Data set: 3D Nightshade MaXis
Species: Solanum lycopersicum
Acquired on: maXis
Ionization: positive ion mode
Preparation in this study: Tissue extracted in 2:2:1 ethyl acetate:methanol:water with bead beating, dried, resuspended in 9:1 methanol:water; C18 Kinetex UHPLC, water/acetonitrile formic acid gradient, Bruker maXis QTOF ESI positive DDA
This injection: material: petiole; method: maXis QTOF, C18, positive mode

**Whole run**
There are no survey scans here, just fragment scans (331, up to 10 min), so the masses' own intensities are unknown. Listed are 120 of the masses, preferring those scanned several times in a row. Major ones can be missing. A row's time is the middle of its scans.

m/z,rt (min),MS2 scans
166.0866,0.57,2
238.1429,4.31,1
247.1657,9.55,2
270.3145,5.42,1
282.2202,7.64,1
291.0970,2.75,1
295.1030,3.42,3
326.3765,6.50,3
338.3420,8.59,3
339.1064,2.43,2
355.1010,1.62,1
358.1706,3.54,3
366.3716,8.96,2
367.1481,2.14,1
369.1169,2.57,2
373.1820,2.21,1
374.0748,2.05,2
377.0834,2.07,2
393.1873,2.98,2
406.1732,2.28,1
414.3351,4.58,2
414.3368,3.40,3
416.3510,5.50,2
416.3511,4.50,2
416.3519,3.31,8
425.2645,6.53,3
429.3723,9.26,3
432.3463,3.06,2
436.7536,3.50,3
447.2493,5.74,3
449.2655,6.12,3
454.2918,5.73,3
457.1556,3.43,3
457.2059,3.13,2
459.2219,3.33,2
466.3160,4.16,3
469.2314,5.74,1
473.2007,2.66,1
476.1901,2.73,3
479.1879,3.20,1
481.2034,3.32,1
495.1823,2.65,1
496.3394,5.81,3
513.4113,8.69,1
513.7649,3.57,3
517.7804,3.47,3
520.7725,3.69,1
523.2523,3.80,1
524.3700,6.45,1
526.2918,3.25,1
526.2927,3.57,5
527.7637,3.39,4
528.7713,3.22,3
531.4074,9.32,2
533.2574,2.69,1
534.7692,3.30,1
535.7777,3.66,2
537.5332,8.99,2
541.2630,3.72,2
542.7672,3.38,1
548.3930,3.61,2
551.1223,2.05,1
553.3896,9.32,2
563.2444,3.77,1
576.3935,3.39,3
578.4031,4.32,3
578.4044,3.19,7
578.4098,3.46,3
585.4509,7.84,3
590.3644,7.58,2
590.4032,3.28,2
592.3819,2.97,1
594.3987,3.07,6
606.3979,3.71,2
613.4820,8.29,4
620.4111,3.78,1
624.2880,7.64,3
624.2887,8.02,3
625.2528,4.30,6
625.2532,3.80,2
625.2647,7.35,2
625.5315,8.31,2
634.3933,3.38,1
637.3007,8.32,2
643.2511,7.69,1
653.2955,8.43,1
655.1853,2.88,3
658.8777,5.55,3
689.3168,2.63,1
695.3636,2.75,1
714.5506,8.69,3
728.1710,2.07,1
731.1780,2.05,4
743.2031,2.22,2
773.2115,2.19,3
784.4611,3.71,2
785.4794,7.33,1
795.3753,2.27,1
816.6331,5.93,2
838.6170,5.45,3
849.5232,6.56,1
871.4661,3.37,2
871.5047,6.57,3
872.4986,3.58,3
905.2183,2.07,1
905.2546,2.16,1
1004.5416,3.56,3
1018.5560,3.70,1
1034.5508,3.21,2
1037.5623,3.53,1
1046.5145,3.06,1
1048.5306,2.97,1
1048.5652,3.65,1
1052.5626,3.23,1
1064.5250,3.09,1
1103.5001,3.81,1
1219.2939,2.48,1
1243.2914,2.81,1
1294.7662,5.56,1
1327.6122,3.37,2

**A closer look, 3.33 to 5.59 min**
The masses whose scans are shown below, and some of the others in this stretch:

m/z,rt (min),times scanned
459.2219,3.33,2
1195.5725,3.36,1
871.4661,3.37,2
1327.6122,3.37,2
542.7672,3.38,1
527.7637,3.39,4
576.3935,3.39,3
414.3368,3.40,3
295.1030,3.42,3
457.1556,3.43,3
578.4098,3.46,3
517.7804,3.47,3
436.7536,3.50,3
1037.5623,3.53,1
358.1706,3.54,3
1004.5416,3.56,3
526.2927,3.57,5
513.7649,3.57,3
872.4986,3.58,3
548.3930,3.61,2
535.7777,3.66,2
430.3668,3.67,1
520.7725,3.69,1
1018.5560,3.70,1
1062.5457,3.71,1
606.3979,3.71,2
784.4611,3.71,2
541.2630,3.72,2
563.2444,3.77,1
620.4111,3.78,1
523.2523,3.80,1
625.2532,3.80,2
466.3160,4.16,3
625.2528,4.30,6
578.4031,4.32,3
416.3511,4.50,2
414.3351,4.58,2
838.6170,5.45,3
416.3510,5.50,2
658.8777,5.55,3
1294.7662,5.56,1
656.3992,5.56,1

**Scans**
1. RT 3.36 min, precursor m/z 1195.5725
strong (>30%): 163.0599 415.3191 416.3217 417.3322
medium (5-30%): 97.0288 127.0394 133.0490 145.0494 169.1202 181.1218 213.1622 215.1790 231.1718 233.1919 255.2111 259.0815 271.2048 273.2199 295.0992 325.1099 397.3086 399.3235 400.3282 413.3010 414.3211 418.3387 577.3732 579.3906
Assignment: Tentatively CC(CCC1(O)OC2CC3C4CC=C5CC(OC6OC(CO)C(OC7OC(CO)C(O)C(OC8OCC(O)C(O)C8O)C7OC7OC(CO)C(O)C(O)C7O)C(O)C6O)CCC5(C)C4CCC3(C)C2C1C)COC1OC(CO)C(O)C(O)C1O or a related isomer (C56H92O28, [M+H-H2O]+). Confidence 0.52.
Peak formulas, by exact mass:
m/z 415.3191 C27H43O3+
m/z 397.3086 C27H41O2+
m/z 325.1099 C19H17O5+
m/z 295.0992 C18H15O4+
m/z 271.2048 C19H27O+
m/z 259.0815 C11H15O7+
m/z 255.2111 C19H27+
m/z 233.1919 C16H25O+
m/z 215.1790 C16H23+
m/z 181.1218 C11H17O2+
m/z 163.0599 C6H11O5+
m/z 145.0494 C6H9O4+
m/z 133.0490 C5H9O4+
m/z 127.0394 C6H7O3+
m/z 97.0288 C5H5O2+

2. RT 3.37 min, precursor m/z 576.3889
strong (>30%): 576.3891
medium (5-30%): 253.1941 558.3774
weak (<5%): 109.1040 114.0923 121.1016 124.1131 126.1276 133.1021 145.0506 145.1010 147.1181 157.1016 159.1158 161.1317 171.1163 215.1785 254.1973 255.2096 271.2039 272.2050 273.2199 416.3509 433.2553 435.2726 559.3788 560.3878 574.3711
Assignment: Tentatively 3beta-{O-glucopyranosyloxy}-22alphaN-spirosol-5-ene, CC1CCC2(NC1)OC1CC3C4CC=C5CC(OC6OC(CO)C(O)C(O)C6O)CCC5(C)C4CCC3(C)C1C2C or a related isomer (C33H53NO7, [M+H]+). Confidence 0.53.
Peak formulas, by exact mass:
m/z 576.3891 C33H54NO7+ precursor
m/z 558.3774 C33H52NO6+
m/z 435.2726 C25H39O6+
m/z 255.2096 C19H27+
m/z 253.1941 C19H25+
m/z 215.1785 C16H23+
m/z 171.1163 C13H15+
m/z 161.1317 C12H17+
m/z 157.1016 C12H13+
m/z 147.1181 C11H15+
m/z 145.1010 C11H13+
m/z 145.0506 C6H9O4+
m/z 133.1021 C10H13+
m/z 126.1276 C8H16N+
m/z 124.1131 C8H14N+
m/z 121.1016 C9H13+
m/z 114.0923 C6H12NO+

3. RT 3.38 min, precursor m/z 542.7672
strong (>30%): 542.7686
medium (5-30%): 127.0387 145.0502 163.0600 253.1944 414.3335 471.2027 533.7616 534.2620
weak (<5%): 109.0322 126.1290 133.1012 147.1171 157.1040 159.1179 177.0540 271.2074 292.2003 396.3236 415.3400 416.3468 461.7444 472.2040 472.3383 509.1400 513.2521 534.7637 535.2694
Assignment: Fragments with one fitting formula: 159.1179 C12H15+, 147.1171 C11H15+, 126.1290 C8H16N+.

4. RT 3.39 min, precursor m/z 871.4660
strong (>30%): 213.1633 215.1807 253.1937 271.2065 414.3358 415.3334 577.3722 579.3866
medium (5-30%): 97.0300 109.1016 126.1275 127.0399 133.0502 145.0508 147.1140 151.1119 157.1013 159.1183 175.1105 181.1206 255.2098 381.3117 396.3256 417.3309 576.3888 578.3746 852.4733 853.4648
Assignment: Best ion formula, uncertain: C44H71O17+. Confidence 0.89.
Peak formulas, by exact mass:
m/z 853.4648 C44H69O16+
m/z 579.3866 C33H55O8+
m/z 577.3722 C33H53O8+
m/z 271.2065 C19H27O+
m/z 255.2098 C19H27+
m/z 215.1807 C16H23+
m/z 213.1633 C16H21+
m/z 159.1183 C12H15+
m/z 157.1013 C12H13+
m/z 151.1119 C10H15O+
m/z 145.0508 C6H9O4+
m/z 133.0502 C5H9O4+
m/z 127.0399 C6H7O3+
m/z 109.1016 C8H13+
m/z 97.0300 C5H5O2+
Ranked candidates for C44H70O17 [M+H]+:
Spicatoside A, CC1CCC2(OC1)OC1CC3C4CC=C5CC(O)CC(OC6OC(C)C(O)C(OC7OCC(O)C(O)C7O)C6OC6OC(CO)C(O)C(O)C6O)C5(C)C4CCC3(C)C1C2C 14%
CC1CCC2(OC1)OC1CC3C4CC=C5CC(OC6OC(CO)C(OC7OC(C)C(O)C(O)C7O)C(O)C6OC6OC(O)C(O)C(O)C6O)CCC5(C)C4CCC3(C)C1C2C 11%
CC1CCC2(OC1)OC1CC3C4CC=C5CC(OC6OC(CO)C(OC7OC(O)C(O)C(O)C7O)C(O)C6OC6OC(C)C(O)C(O)C6O)CCC5(C)C4CCC3(C)C1C2C 9%
CC1CCC2(OC1)OC1CC3C4CC=C5CC(OC6OC(COC7OC(CO)C(O)C7O)C(O)C(OC7OC(CO)C(O)C(O)C7O)C6O)CCC5(C)C4CCC3(C)C1C2C 6%
CC1CCC2(OC1)OC1CC3C4CC=C5CC(OC6OC(CO)C(OC7OC(COO)C(O)C7O)C(O)C6OC6OC(C)C(O)C(O)C6O)CCC5(C)C4CCC3(C)C1C2C 6%
none of these 54%

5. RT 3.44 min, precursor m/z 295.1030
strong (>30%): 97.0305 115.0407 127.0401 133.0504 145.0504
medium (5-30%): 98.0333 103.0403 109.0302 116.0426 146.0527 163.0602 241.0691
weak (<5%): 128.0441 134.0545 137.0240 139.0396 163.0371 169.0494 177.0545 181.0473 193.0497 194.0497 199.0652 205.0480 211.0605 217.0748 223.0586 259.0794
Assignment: Likely formula C11H18O9 ([M+H]+, ion C11H19O9+). Confidence 0.82.
Peak formulas, by exact mass:
m/z 193.0497 C10H9O4+
m/z 163.0602 C6H11O5+
m/z 145.0504 C6H9O4+
m/z 133.0504 C5H9O4+
m/z 127.0401 C6H7O3+
m/z 115.0407 C5H7O3+
m/z 103.0403 C4H7O3+
Ranked candidates for C11H20O10 [M+H-H2O]+:
Vicianose, OC1COC(OCC2OC(O)C(O)C(O)C2O)C(O)C1O 12%
none of these 88%

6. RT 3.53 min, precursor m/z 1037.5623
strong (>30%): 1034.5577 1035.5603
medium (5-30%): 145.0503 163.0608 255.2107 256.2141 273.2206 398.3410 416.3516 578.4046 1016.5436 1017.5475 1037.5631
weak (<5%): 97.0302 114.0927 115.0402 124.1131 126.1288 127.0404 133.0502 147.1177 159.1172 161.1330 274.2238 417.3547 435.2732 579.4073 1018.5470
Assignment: Likely formula C49H81NO21 ([M+NH4]+, ion C49H85N2O21+). Much of the strong signal is not assigned to this ion.

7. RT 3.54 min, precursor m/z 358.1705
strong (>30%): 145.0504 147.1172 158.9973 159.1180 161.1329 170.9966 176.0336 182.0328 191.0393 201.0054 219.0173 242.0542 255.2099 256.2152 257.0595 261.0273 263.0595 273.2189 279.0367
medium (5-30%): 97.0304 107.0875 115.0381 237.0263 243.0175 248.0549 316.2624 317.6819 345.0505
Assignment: Fragments with one fitting formula: 161.1329 C12H17+, 159.1180 C12H15+, 147.1172 C11H15+.

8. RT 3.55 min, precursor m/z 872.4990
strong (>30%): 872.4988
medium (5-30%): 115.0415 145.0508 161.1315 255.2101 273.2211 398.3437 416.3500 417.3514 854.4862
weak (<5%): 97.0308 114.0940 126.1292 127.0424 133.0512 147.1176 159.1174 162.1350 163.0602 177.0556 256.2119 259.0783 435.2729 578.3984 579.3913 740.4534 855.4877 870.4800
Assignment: Likely formula C44H73NO16 ([M+H]+, ion C44H74NO16+). Confidence 0.97. Class: Steroids and steroid derivatives.
Peak formulas, by exact mass:
m/z 872.4988 C44H74NO16+ precursor
m/z 854.4862 C44H72NO15+
m/z 579.3913 C33H55O8+
m/z 398.3437 C27H44NO+
m/z 273.2211 C19H29O+
m/z 259.0783 C18H11O2+
m/z 255.2101 C19H27+
m/z 177.0556 C10H9O3+
m/z 163.0602 C6H11O5+
m/z 159.1174 C12H15+
m/z 147.1176 C11H15+
m/z 145.0508 C6H9O4+
m/z 133.0512 C5H9O4+
m/z 126.1292 C8H16N+
Ranked candidates for C44H73NO16 [M+H]+:
CC1CCC2(NC1)OC1CC3C4CCC5CC(OC6OC(CO)C(OC7OC(CO)C(O)C(O)C7OC7OCC(O)C(O)C7O)C(O)C6O)CCC5(C)C4CCC3(C)C1C2C 7%
CC1CCC2(NC1)OC1CC3C4CCC5CC(OC6OC(CO)C(O)C(OC7OCC(O)C(O)C7O)C6OC6OC(CO)C(O)C(O)C6O)CCC5(C)C4CCC3(C)C1C2C (in silico) 3%
none of these 90%

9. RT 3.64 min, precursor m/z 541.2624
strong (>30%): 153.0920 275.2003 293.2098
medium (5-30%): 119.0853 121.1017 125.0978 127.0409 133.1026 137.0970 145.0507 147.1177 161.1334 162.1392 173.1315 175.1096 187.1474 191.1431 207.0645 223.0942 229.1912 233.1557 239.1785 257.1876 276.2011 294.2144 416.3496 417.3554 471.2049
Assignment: Likely formula C27H40O11 ([M+H]+, ion C27H41O11+). Confidence 0.74.
Peak formulas, by exact mass:
m/z 471.2049 C26H31O8+
m/z 293.2098 C18H29O3+
m/z 275.2003 C18H27O2+
m/z 239.1785 C18H23+
m/z 233.1557 C15H21O2+
m/z 207.0645 C11H11O4+
m/z 191.1431 C13H19O+
m/z 187.1474 C14H19+
m/z 161.1334 C12H17+
m/z 153.0920 C9H13O2+
m/z 147.1177 C11H15+
m/z 145.0507 C6H9O4+
m/z 137.0970 C9H13O+
m/z 133.1026 C10H13+
m/z 125.0978 C8H13O+
m/z 121.1017 C9H13+
m/z 119.0853 C9H11+

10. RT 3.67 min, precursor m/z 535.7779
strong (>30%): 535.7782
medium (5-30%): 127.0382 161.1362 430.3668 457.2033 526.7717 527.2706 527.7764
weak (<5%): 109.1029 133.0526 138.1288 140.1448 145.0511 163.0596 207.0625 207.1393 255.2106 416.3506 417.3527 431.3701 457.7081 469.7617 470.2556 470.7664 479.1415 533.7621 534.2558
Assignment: Fragments with one fitting formula: 140.1448 C9H18N+, 138.1288 C9H16N+, 109.1029 C8H13+.

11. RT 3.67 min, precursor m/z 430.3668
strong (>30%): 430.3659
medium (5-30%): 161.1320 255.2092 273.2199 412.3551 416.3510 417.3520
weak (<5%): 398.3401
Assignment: Best ion formula, uncertain: C28H48NO2+. Possibly formed in the source.

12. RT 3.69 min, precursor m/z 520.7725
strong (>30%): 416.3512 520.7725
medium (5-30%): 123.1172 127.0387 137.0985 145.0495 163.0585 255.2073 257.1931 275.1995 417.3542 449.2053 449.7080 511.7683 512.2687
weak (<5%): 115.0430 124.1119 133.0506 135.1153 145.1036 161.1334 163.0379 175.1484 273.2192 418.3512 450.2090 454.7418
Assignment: Fragments with one fitting formula: 161.1334 C12H17+, 123.1172 C9H15+.

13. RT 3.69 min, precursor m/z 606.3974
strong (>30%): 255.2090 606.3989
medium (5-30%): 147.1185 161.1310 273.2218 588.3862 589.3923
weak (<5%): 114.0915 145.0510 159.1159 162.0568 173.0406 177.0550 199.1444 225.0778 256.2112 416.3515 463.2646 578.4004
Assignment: Best ion formula, uncertain: C34H56NO8+. This scan alone may not settle the call.

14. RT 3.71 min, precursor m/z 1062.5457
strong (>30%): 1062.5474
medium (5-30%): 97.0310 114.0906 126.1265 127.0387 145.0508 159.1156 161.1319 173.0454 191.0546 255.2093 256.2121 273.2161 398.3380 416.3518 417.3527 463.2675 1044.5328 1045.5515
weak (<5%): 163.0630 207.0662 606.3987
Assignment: Likely formula C51H83NO22 ([M+H]+, ion C51H84NO22+). This scan alone may not settle the call. Confidence 0.78.
Peak formulas, by exact mass:
m/z 1062.5474 C51H84NO22+ precursor
m/z 1044.5328 C51H82NO21+
m/z 417.3527 C31H45+
m/z 416.3518 C27H46NO2+
m/z 207.0662 C11H11O4+
m/z 191.0546 C7H11O6+
m/z 173.0454 C7H9O5+
m/z 161.1319 C12H17+
m/z 145.0508 C6H9O4+
m/z 127.0387 C6H7O3+
m/z 114.0906 C6H12NO+

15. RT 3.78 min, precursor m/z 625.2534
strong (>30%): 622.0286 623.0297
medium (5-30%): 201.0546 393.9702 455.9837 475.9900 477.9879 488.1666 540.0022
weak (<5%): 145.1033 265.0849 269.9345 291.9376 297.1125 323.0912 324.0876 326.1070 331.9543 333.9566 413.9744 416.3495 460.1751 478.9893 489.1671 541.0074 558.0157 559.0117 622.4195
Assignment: Best ion formula, uncertain: C36H37N2O8+. Much of the strong signal is not assigned to this ion.

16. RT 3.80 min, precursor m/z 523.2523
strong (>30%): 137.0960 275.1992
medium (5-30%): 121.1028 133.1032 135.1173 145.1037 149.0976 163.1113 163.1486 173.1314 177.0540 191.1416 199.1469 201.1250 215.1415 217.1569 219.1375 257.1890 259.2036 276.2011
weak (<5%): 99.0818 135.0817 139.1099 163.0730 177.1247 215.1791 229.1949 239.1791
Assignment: Comes out with scan 9, and the two masses fit one molecule, C27H40O11, as [M+H]+ there and [M+H-H2O]+ here. The ion is then C27H39O10+.
Peak formulas, by exact mass:
m/z 275.1992 C18H27O2+
m/z 257.1890 C18H25O+
m/z 239.1791 C18H23+
m/z 229.1949 C17H25+
m/z 219.1375 C14H19O2+
m/z 177.0540 C10H9O3+
m/z 163.1486 C12H19+
m/z 163.1113 C11H15O+
m/z 149.0976 C10H13O+
m/z 137.0960 C9H13O+
m/z 135.1173 C10H15+
m/z 121.1028 C9H13+
m/z 99.0818 C6H11O+
Ranked candidates for C27H38O10 [M+H]+:
CC(C=CC1=C(C)C(=O)CCC1(C)C)=CC=CC(C)OC1OC(COC(=O)CC(=O)O)C(O)C(O)C1O (in silico) 12%
none of these 88%

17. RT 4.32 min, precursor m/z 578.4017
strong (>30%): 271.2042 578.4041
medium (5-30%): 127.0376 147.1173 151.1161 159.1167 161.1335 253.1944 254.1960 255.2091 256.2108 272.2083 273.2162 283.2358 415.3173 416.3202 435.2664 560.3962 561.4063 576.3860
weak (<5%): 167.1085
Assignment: Composition C33H56NO7+; not identified further. This scan alone may not settle the call.

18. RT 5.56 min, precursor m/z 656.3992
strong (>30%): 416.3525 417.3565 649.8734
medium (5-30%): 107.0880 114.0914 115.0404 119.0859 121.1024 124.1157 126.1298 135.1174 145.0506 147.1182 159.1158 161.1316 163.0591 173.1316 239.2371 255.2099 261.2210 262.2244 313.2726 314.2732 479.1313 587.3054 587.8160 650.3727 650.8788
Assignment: Fragments with one fitting formula: 147.1182 C11H15+, 135.1174 C10H15+, 121.1024 C9H13+, 119.0859 C9H11+.

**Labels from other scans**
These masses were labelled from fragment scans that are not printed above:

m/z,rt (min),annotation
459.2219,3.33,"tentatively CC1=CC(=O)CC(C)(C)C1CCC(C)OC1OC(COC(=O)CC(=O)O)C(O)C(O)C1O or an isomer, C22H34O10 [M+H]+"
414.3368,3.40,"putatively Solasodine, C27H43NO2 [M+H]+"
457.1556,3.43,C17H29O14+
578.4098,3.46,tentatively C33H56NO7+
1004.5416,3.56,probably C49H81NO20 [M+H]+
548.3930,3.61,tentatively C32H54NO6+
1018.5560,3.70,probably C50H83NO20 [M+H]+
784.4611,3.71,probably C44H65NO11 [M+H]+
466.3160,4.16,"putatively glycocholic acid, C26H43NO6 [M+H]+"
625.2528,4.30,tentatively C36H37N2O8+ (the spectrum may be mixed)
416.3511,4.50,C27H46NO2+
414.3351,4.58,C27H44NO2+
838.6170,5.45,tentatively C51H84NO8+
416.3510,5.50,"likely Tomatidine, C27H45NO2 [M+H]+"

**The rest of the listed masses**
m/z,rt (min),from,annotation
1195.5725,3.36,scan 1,"tentatively CC(CCC1(O)OC2CC3C4CC=C5CC(OC6OC(CO)C(OC7OC(CO)C(O)C(OC8OCC(O)C(O)C8O)C7OC7OC(CO)C(O)C(O)C7O)C(O)C6O)CCC5(C)C4CCC3(C)C2C1C)COC1OC(CO)C(O)C(O)C1O or an isomer, C56H92O28 [M+H-H2O]+"
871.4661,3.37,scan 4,tentatively C44H71O17+
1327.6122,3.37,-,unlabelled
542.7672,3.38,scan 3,unlabelled
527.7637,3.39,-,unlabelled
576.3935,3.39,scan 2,"tentatively 3beta-{O-glucopyranosyloxy}-22alphaN-spirosol-5-ene or an isomer, C33H53NO7 [M+H]+"
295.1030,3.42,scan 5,probably C11H18O9 [M+H]+
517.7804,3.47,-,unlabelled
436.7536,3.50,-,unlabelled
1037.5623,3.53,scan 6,probably C49H81NO21 [M+NH4]+ (the spectrum may be mixed)
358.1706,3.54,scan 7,unlabelled
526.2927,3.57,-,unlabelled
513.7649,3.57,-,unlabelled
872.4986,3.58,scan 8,probably C44H73NO16 [M+H]+
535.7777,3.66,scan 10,unlabelled
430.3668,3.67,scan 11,tentatively C28H48NO2+
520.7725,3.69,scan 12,unlabelled
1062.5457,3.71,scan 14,probably C51H83NO22 [M+H]+
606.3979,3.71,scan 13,tentatively C34H56NO8+
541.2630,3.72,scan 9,probably C27H40O11 [M+H]+
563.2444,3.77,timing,probably [M+Na]+ of the molecule that gives 541.2630 (C27H40O11)
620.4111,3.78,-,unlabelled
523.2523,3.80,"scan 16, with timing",probably [M+H-H2O]+ of the molecule that gives 541.2630 (C27H40O11)
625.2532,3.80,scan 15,tentatively C36H37N2O8+ (the spectrum may be mixed)
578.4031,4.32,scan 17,probably C33H56NO7+
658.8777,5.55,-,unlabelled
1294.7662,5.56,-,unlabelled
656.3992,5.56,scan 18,unlabelled

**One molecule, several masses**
- At 3.72 min, 3 masses probably come from one molecule, C27H40O11: 541.2630 [M+H]+, 563.2444 [M+Na]+ and 523.2523 [M+H-H2O]+.